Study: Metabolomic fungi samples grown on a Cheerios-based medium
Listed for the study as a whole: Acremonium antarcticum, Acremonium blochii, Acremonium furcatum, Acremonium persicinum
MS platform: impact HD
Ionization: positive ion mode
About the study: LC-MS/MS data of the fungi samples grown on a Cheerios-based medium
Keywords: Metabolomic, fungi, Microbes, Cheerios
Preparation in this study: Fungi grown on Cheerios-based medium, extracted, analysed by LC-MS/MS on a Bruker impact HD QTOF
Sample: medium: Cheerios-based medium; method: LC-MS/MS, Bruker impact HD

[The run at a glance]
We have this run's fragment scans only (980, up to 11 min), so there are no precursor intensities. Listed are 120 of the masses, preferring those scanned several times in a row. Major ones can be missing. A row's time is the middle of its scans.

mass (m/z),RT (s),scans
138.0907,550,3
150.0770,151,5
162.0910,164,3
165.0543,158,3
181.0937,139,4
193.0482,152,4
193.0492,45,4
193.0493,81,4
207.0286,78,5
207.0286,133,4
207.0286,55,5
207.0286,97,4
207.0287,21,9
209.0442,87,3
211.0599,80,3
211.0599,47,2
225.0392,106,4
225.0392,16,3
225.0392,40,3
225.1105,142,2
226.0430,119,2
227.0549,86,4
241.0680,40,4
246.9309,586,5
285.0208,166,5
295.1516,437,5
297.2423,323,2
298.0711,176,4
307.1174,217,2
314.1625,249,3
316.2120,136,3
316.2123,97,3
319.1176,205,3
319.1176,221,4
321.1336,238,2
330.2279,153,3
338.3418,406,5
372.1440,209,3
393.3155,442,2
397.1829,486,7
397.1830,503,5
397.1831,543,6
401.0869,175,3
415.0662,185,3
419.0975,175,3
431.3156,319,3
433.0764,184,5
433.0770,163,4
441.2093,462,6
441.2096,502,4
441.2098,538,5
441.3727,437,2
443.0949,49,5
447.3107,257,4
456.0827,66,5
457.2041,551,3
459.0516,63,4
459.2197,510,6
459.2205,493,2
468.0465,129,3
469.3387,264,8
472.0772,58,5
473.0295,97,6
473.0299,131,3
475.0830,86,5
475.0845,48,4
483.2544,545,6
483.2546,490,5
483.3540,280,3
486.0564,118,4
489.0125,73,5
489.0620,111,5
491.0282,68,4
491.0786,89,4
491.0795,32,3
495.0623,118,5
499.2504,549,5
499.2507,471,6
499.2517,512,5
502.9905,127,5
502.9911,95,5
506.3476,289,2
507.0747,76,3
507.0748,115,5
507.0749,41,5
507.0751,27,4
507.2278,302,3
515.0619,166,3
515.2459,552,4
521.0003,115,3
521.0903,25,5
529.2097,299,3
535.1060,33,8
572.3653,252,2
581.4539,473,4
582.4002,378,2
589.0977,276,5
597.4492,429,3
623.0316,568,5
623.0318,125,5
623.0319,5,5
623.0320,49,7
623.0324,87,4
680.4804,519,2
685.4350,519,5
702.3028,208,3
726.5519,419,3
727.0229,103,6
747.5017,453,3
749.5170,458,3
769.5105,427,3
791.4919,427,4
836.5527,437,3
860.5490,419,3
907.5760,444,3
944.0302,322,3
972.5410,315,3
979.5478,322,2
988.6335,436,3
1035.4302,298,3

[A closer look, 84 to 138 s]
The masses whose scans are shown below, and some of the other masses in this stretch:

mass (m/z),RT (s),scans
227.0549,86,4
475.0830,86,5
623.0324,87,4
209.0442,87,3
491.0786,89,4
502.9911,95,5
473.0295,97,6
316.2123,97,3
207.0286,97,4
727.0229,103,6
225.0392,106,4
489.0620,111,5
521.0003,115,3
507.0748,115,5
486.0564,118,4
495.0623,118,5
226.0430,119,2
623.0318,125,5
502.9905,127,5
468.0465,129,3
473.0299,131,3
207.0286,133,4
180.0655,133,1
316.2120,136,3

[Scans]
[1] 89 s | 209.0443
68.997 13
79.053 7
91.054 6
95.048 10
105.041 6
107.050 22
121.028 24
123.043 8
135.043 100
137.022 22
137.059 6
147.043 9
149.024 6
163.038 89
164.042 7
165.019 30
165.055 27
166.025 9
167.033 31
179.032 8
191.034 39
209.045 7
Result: Composition C10H9O5+; not identified further. Estimated probability 1.00.
Peak formulas, by exact mass: 209.045 C10H9O5+ precursor | 191.034 C10H7O4+ | 167.033 C8H7O4+ | 165.055 C9H9O3+ | 165.019 C8H5O4+ | 163.038 C9H7O3+ | 149.024 C8H5O3+ | 147.043 C9H7O2+ | 137.059 C8H9O2+ | 137.022 C7H5O3+ | 135.043 C8H7O2+ | 123.043 C7H7O2+ | 121.028 C7H5O2+ | 107.050 C7H7O+ | 95.048 C6H7O+ | 91.054 C7H7+ | 79.053 C6H7+ | 68.997 C3HO2+

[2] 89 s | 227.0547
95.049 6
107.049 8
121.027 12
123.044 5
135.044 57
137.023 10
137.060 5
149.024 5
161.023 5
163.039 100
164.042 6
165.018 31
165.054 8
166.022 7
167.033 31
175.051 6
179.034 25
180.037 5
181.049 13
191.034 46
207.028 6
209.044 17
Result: Likely formula C10H10O6 ([M+H]+, ion C10H11O6+). Estimated probability 0.99.
Peak formulas, by exact mass: 209.044 C10H9O5+ | 191.034 C10H7O4+ | 181.049 C9H9O4+ | 179.034 C9H7O4+ | 167.033 C8H7O4+ | 165.054 C9H9O3+ | 165.018 C8H5O4+ | 163.039 C9H7O3+ | 161.023 C9H5O3+ | 137.060 C8H9O2+ | 137.023 C7H5O3+ | 135.044 C8H7O2+ | 123.044 C7H7O2+ | 121.027 C7H5O2+ | 107.049 C7H7O+ | 95.049 C6H7O+

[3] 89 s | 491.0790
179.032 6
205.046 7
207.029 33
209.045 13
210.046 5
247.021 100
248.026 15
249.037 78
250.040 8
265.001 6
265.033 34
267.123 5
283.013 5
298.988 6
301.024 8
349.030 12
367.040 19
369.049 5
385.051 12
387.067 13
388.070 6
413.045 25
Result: Formula candidates: C18H23N2O10S2+, score 0.22.

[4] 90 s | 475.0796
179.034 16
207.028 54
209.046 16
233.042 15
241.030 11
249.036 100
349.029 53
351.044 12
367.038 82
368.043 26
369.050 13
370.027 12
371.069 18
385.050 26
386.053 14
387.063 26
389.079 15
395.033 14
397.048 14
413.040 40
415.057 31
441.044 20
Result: Appears at about the same time as scan 2, and together they fit one molecule, C10H10O6, as [M+H]+ there and [2M+Na]+ here. Without that clue: Neutral losses: C2H4O2 to 415.057, C3H2O3 to 389.079.

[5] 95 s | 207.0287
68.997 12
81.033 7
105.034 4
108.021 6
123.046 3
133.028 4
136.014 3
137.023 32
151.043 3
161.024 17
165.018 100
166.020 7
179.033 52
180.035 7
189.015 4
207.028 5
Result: Composition C10H7O5+; not identified further. Estimated probability 1.00.
Candidates for C10H6O5 [M+H]+, with the chance of each: 2,5,7-Trihydroxy-1,4-naphthoquinone, O=C1C(O)=CC(=O)c2c(O)cc(O)cc21, p=15% | 5,8-dihydroxynaphthalene-1,2,4-trione, O=C1CC(=O)c2c(O)ccc(O)c2C1=O, p=14% | 4,6,8-trihydroxynaphthalene-1,2-dione, O=C1C=C(O)c2cc(O)cc(O)c2C1=O, p=9% | not listed, p=62%
Peak formulas, by exact mass: 207.028 C10H7O5+ precursor | 179.033 C9H7O4+ | 165.018 C8H5O4+ | 161.024 C9H5O3+ | 137.023 C7H5O3+ | 133.028 C8H5O2+ | 68.997 C3HO2+

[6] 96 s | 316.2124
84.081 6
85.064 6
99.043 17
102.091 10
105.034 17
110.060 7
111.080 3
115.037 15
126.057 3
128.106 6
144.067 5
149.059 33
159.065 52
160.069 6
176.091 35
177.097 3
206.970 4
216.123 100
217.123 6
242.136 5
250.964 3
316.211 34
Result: [M+H]+ of C16H29NO5; a weak lead is COC(=O)CCC(=O)OCCN1C(C)(C)CC(O)CC1(C)C or something close to it. Estimated probability 0.52.
Candidates for C16H29NO5 [M+H]+, with the chance of each: COC(=O)CCC(=O)OCCN1C(C)(C)CC(O)CC1(C)C, p=41% | C=C(CC(=O)OC)OOCCN1C(C)(C)CC(O)CC1(C)C, p=7% | COC(=O)CCC(=O)OCCN1C(C)(C)CCC(O)C1(C)C, p=5% | not listed, p=47%
Peak formulas, by exact mass: 316.211 C16H30NO5+ precursor | 216.123 C10H18NO4+ | 176.091 C7H14NO4+ | 159.065 C7H11O4+ | 149.059 C9H9O2+ | 128.106 C7H14NO+ | 110.060 C6H8NO+ | 105.034 C7H5O+ | 102.091 C5H12NO+ | 85.064 C5H9O+ | 84.081 C5H10N+

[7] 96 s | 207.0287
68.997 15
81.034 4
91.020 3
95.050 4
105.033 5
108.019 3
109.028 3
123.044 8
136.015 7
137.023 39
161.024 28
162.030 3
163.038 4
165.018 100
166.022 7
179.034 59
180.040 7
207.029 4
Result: Composition C10H7O5+; not identified further. Estimated probability 1.00.
Peak formulas, by exact mass: 207.029 C10H7O5+ precursor | 179.034 C9H7O4+ | 165.018 C8H5O4+ | 163.038 C9H7O3+ | 137.023 C7H5O3+ | 123.044 C7H7O2+ | 105.033 C7H5O+ | 68.997 C3HO2+

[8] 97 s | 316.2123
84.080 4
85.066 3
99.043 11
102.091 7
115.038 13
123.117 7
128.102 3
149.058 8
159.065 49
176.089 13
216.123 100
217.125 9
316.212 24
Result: [M+H]+ of C16H29NO5; best candidate, uncertain: COC(=O)CCC(=O)OCCN1C(C)(C)CC(O)CC1(C)C. Estimated probability 0.53.
Candidates for C16H29NO5 [M+H]+, with the chance of each: COC(=O)CCC(=O)OCCN1C(C)(C)CC(O)CC1(C)C, p=53% | C=C(CC(=O)OC)OOCCN1C(C)(C)CC(O)CC1(C)C, p=6% | COC(=O)CCC(=O)OCCN1C(C)(C)CCC(O)C1(C)C, p=3% | not listed, p=38%
Peak formulas, by exact mass: 316.212 C16H30NO5+ precursor | 216.123 C10H18NO4+ | 159.065 C7H11O4+ | 149.058 C9H9O2+ | 123.117 C9H15+ | 102.091 C5H12NO+

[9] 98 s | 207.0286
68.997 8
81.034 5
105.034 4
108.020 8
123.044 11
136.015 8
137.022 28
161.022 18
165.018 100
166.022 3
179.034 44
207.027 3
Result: Composition C10H7O5+; not identified further. Estimated probability 1.00.
Candidates for C10H6O5 [M+H]+, with the chance of each: 2,5,7-Trihydroxy-1,4-naphthoquinone, O=C1C(O)=CC(=O)c2c(O)cc(O)cc21, p=15% | 5,8-dihydroxynaphthalene-1,2,4-trione, O=C1CC(=O)c2c(O)ccc(O)c2C1=O, p=14% | 4,6,8-trihydroxynaphthalene-1,2-dione, O=C1C=C(O)c2cc(O)cc(O)c2C1=O, p=9% | not listed, p=62%
Peak formulas, by exact mass: 207.027 C10H7O5+ precursor | 179.034 C9H7O4+ | 165.018 C8H5O4+ | 161.022 C9H5O3+ | 137.022 C7H5O3+ | 123.044 C7H7O2+ | 68.997 C3HO2+

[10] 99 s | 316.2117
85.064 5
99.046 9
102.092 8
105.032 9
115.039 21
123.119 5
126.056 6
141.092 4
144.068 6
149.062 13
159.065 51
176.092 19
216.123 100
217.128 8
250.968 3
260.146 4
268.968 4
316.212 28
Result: [M+H]+ of C16H29NO5; best candidate, uncertain: COC(=O)CCC(=O)OCCN1C(C)(C)CC(O)CC1(C)C. Estimated probability 0.53.
Candidates for C16H29NO5 [M+H]+, with the chance of each: COC(=O)CCC(=O)OCCN1C(C)(C)CC(O)CC1(C)C, p=53% | C=C(CC(=O)OC)OOCCN1C(C)(C)CC(O)CC1(C)C, p=6% | COC(=O)CCC(=O)OCCN1C(C)(C)CCC(O)C1(C)C, p=3% | not listed, p=38%
Peak formulas, by exact mass: 316.212 C16H30NO5+ precursor | 216.123 C10H18NO4+ | 176.092 C7H14NO4+ | 159.065 C7H11O4+ | 115.039 C5H7O3+ | 105.032 C7H5O+ | 102.092 C5H12NO+ | 85.064 C5H9O+

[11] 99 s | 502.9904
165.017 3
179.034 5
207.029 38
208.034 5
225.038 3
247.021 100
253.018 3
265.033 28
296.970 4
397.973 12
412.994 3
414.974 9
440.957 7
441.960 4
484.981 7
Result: Precursor ion composition C14H6ClF2N8O9+; no structure assigned.

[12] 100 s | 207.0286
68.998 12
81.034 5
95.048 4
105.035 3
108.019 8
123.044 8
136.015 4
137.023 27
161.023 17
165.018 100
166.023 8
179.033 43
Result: Composition C10H7O5+; not identified further. Estimated probability 1.00.
Candidates for C10H6O5 [M+H]+, with the chance of each: 2,5,7-Trihydroxy-1,4-naphthoquinone, O=C1C(O)=CC(=O)c2c(O)cc(O)cc21, p=15% | 5,8-dihydroxynaphthalene-1,2,4-trione, O=C1CC(=O)c2c(O)ccc(O)c2C1=O, p=14% | 4,6,8-trihydroxynaphthalene-1,2-dione, O=C1C=C(O)c2cc(O)cc(O)c2C1=O, p=9% | not listed, p=62%
Peak formulas, by exact mass: 179.033 C9H7O4+ | 165.018 C8H5O4+ | 161.023 C9H5O3+ | 137.023 C7H5O3+ | 123.044 C7H7O2+ | 68.998 C3HO2+

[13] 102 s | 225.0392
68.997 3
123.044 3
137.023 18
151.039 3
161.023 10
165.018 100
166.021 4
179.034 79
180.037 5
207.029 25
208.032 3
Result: Likely formula C10H8O6 ([M+H]+, ion C10H9O6+). Estimated probability 0.99.
Candidates for C10H8O6 [M+H]+, with the chance of each: Herbaric acid, O=C(O)CC1OC(=O)c2c(O)cc(O)cc21, p=30% | 2,4-Dihydroxy-6-(1,2-dioxopropyl)benzoic acid, CC(=O)C(=O)c1cc(O)cc(O)c1C(=O)O, p=9% | not listed, p=61%
Peak formulas, by exact mass: 207.029 C10H7O5+ | 179.034 C9H7O4+ | 165.018 C8H5O4+ | 161.023 C9H5O3+ | 137.023 C7H5O3+

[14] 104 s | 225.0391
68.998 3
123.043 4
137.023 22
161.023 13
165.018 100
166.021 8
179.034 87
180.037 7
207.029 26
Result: Likely formula C10H8O6 ([M+H]+, ion C10H9O6+). Estimated probability 0.99.
Candidates for C10H8O6 [M+H]+, with the chance of each: Herbaric acid, O=C(O)CC1OC(=O)c2c(O)cc(O)cc21, p=30% | 2,4-Dihydroxy-6-(1,2-dioxopropyl)benzoic acid, CC(=O)C(=O)c1cc(O)cc(O)c1C(=O)O, p=9% | not listed, p=61%
Peak formulas, by exact mass: 207.029 C10H7O5+ | 179.034 C9H7O4+ | 165.018 C8H5O4+ | 161.023 C9H5O3+ | 137.023 C7H5O3+ | 123.043 C7H7O2+

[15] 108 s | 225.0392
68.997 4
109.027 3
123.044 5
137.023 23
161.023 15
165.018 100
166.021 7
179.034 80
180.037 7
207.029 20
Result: Likely formula C10H8O6 ([M+H]+, ion C10H9O6+). Estimated probability 0.99.
Candidates for C10H8O6 [M+H]+, with the chance of each: Herbaric acid, O=C(O)CC1OC(=O)c2c(O)cc(O)cc21, p=30% | 2,4-Dihydroxy-6-(1,2-dioxopropyl)benzoic acid, CC(=O)C(=O)c1cc(O)cc(O)c1C(=O)O, p=9% | not listed, p=61%
Peak formulas, by exact mass: 207.029 C10H7O5+ | 179.034 C9H7O4+ | 165.018 C8H5O4+ | 161.023 C9H5O3+ | 137.023 C7H5O3+ | 123.044 C7H7O2+

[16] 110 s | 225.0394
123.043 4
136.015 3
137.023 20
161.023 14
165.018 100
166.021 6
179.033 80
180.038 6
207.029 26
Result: Likely formula C10H8O6 ([M+H]+, ion C10H9O6+). Estimated probability 0.99.
Candidates for C10H8O6 [M+H]+, with the chance of each: Herbaric acid, O=C(O)CC1OC(=O)c2c(O)cc(O)cc21, p=30% | 2,4-Dihydroxy-6-(1,2-dioxopropyl)benzoic acid, CC(=O)C(=O)c1cc(O)cc(O)c1C(=O)O, p=9% | not listed, p=61%
Peak formulas, by exact mass: 207.029 C10H7O5+ | 179.033 C9H7O4+ | 165.018 C8H5O4+ | 161.023 C9H5O3+ | 137.023 C7H5O3+ | 123.043 C7H7O2+

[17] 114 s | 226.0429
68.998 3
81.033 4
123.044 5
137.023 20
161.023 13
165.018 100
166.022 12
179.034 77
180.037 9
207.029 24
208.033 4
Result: Likely formula C10H8O6 ([M+H]+, ion C10H9O6+). The selected precursor is its M+1 isotope peak. Estimated probability 0.92.

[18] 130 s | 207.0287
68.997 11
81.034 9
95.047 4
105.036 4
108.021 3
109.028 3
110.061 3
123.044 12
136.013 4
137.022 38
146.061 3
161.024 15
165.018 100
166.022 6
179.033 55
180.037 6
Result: Ion formula probably C10H7O5+. This spectrum alone may not be enough to confirm it. Estimated probability 0.81.
Candidates for C10H6O5 [M+H]+, with the chance of each: 2,5,7-Trihydroxy-1,4-naphthoquinone, O=C1C(O)=CC(=O)c2c(O)cc(O)cc21, p=11% | 5,8-dihydroxynaphthalene-1,2,4-trione, O=C1CC(=O)c2c(O)ccc(O)c2C1=O, p=10% | 4,6,8-trihydroxynaphthalene-1,2-dione, O=C1C=C(O)c2cc(O)cc(O)c2C1=O, p=7% | not listed, p=72%
Peak formulas, by exact mass: 179.033 C9H7O4+ | 165.018 C8H5O4+ | 161.024 C9H5O3+ | 123.044 C7H7O2+ | 68.997 C3HO2+

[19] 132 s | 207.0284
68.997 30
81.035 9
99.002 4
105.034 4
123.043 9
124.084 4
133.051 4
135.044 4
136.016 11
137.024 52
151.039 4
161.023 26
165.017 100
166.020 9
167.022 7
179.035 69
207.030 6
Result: Composition C10H7O5+; not identified further. Estimated probability 1.00.
Candidates for C10H6O5 [M+H]+, with the chance of each: 2,5,7-Trihydroxy-1,4-naphthoquinone, O=C1C(O)=CC(=O)c2c(O)cc(O)cc21, p=15% | 5,8-dihydroxynaphthalene-1,2,4-trione, O=C1CC(=O)c2c(O)ccc(O)c2C1=O, p=14% | 4,6,8-trihydroxynaphthalene-1,2-dione, O=C1C=C(O)c2cc(O)cc(O)c2C1=O, p=9% | not listed, p=62%
Peak formulas, by exact mass: 207.030 C10H7O5+ precursor | 165.017 C8H5O4+ | 161.023 C9H5O3+ | 151.039 C8H7O3+ | 137.024 C7H5O3+ | 136.016 C7H4O3+• | 123.043 C7H7O2+ | 105.034 C7H5O+ | 68.997 C3HO2+

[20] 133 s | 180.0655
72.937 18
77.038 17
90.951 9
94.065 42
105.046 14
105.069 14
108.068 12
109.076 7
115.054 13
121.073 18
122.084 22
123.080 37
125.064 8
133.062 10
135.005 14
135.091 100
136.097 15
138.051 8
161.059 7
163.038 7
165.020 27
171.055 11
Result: Ion formula probably C9H10NO3+. Some main peaks are unassigned, so the spectrum may be mixed.

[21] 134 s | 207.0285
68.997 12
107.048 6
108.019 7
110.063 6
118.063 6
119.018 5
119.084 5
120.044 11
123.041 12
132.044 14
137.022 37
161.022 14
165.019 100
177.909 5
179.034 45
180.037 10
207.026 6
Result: Reads as metal adduct ion. Estimated probability 0.60.

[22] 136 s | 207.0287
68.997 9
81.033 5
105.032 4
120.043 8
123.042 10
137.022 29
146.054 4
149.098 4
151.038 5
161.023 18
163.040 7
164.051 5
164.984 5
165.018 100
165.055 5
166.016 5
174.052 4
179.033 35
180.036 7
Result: Composition C10H7O5+; not identified further. May be an in-source fragment. Estimated probability 0.91.
Peak formulas, by exact mass: 179.033 C9H7O4+ | 165.018 C8H5O4+ | 161.023 C9H5O3+ | 151.038 C8H7O3+ | 68.997 C3HO2+

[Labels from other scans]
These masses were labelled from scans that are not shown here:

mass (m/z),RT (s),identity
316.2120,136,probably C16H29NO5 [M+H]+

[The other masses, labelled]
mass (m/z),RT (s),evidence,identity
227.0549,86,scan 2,probably C10H10O6 [M+H]+
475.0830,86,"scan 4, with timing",probably [2M+Na]+ of the molecule that gives 227.0549 (C10H10O6)
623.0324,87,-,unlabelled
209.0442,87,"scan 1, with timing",probably [M+H-H2O]+ of the molecule that gives 227.0549 (C10H10O6)
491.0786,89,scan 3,unlabelled
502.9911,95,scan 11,C14H6ClF2N8O9+
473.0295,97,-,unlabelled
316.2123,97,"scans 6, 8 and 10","tentatively COC(=O)CCC(=O)OCCN1C(C)(C)CC(O)CC1(C)C or an isomer, C16H29NO5 [M+H]+, usually a lab contaminant"
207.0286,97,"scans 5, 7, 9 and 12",C10H7O5+
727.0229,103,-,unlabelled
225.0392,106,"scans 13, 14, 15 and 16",probably C10H8O6 [M+H]+
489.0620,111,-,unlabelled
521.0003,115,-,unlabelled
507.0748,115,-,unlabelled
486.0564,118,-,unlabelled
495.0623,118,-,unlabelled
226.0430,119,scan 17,perhaps an isotope peak of C10H9O6+
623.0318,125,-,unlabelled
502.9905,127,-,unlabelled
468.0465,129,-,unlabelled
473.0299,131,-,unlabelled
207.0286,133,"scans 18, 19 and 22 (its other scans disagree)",tentatively C10H7O5+
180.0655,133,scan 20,tentatively C9H10NO3+ (the spectrum may be mixed)

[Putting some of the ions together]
- At 86 s, 3 masses probably come from one molecule, C10H10O6: 227.0549 [M+H]+, 209.0442 [M+H-H2O]+ and 475.0830 [2M+Na]+.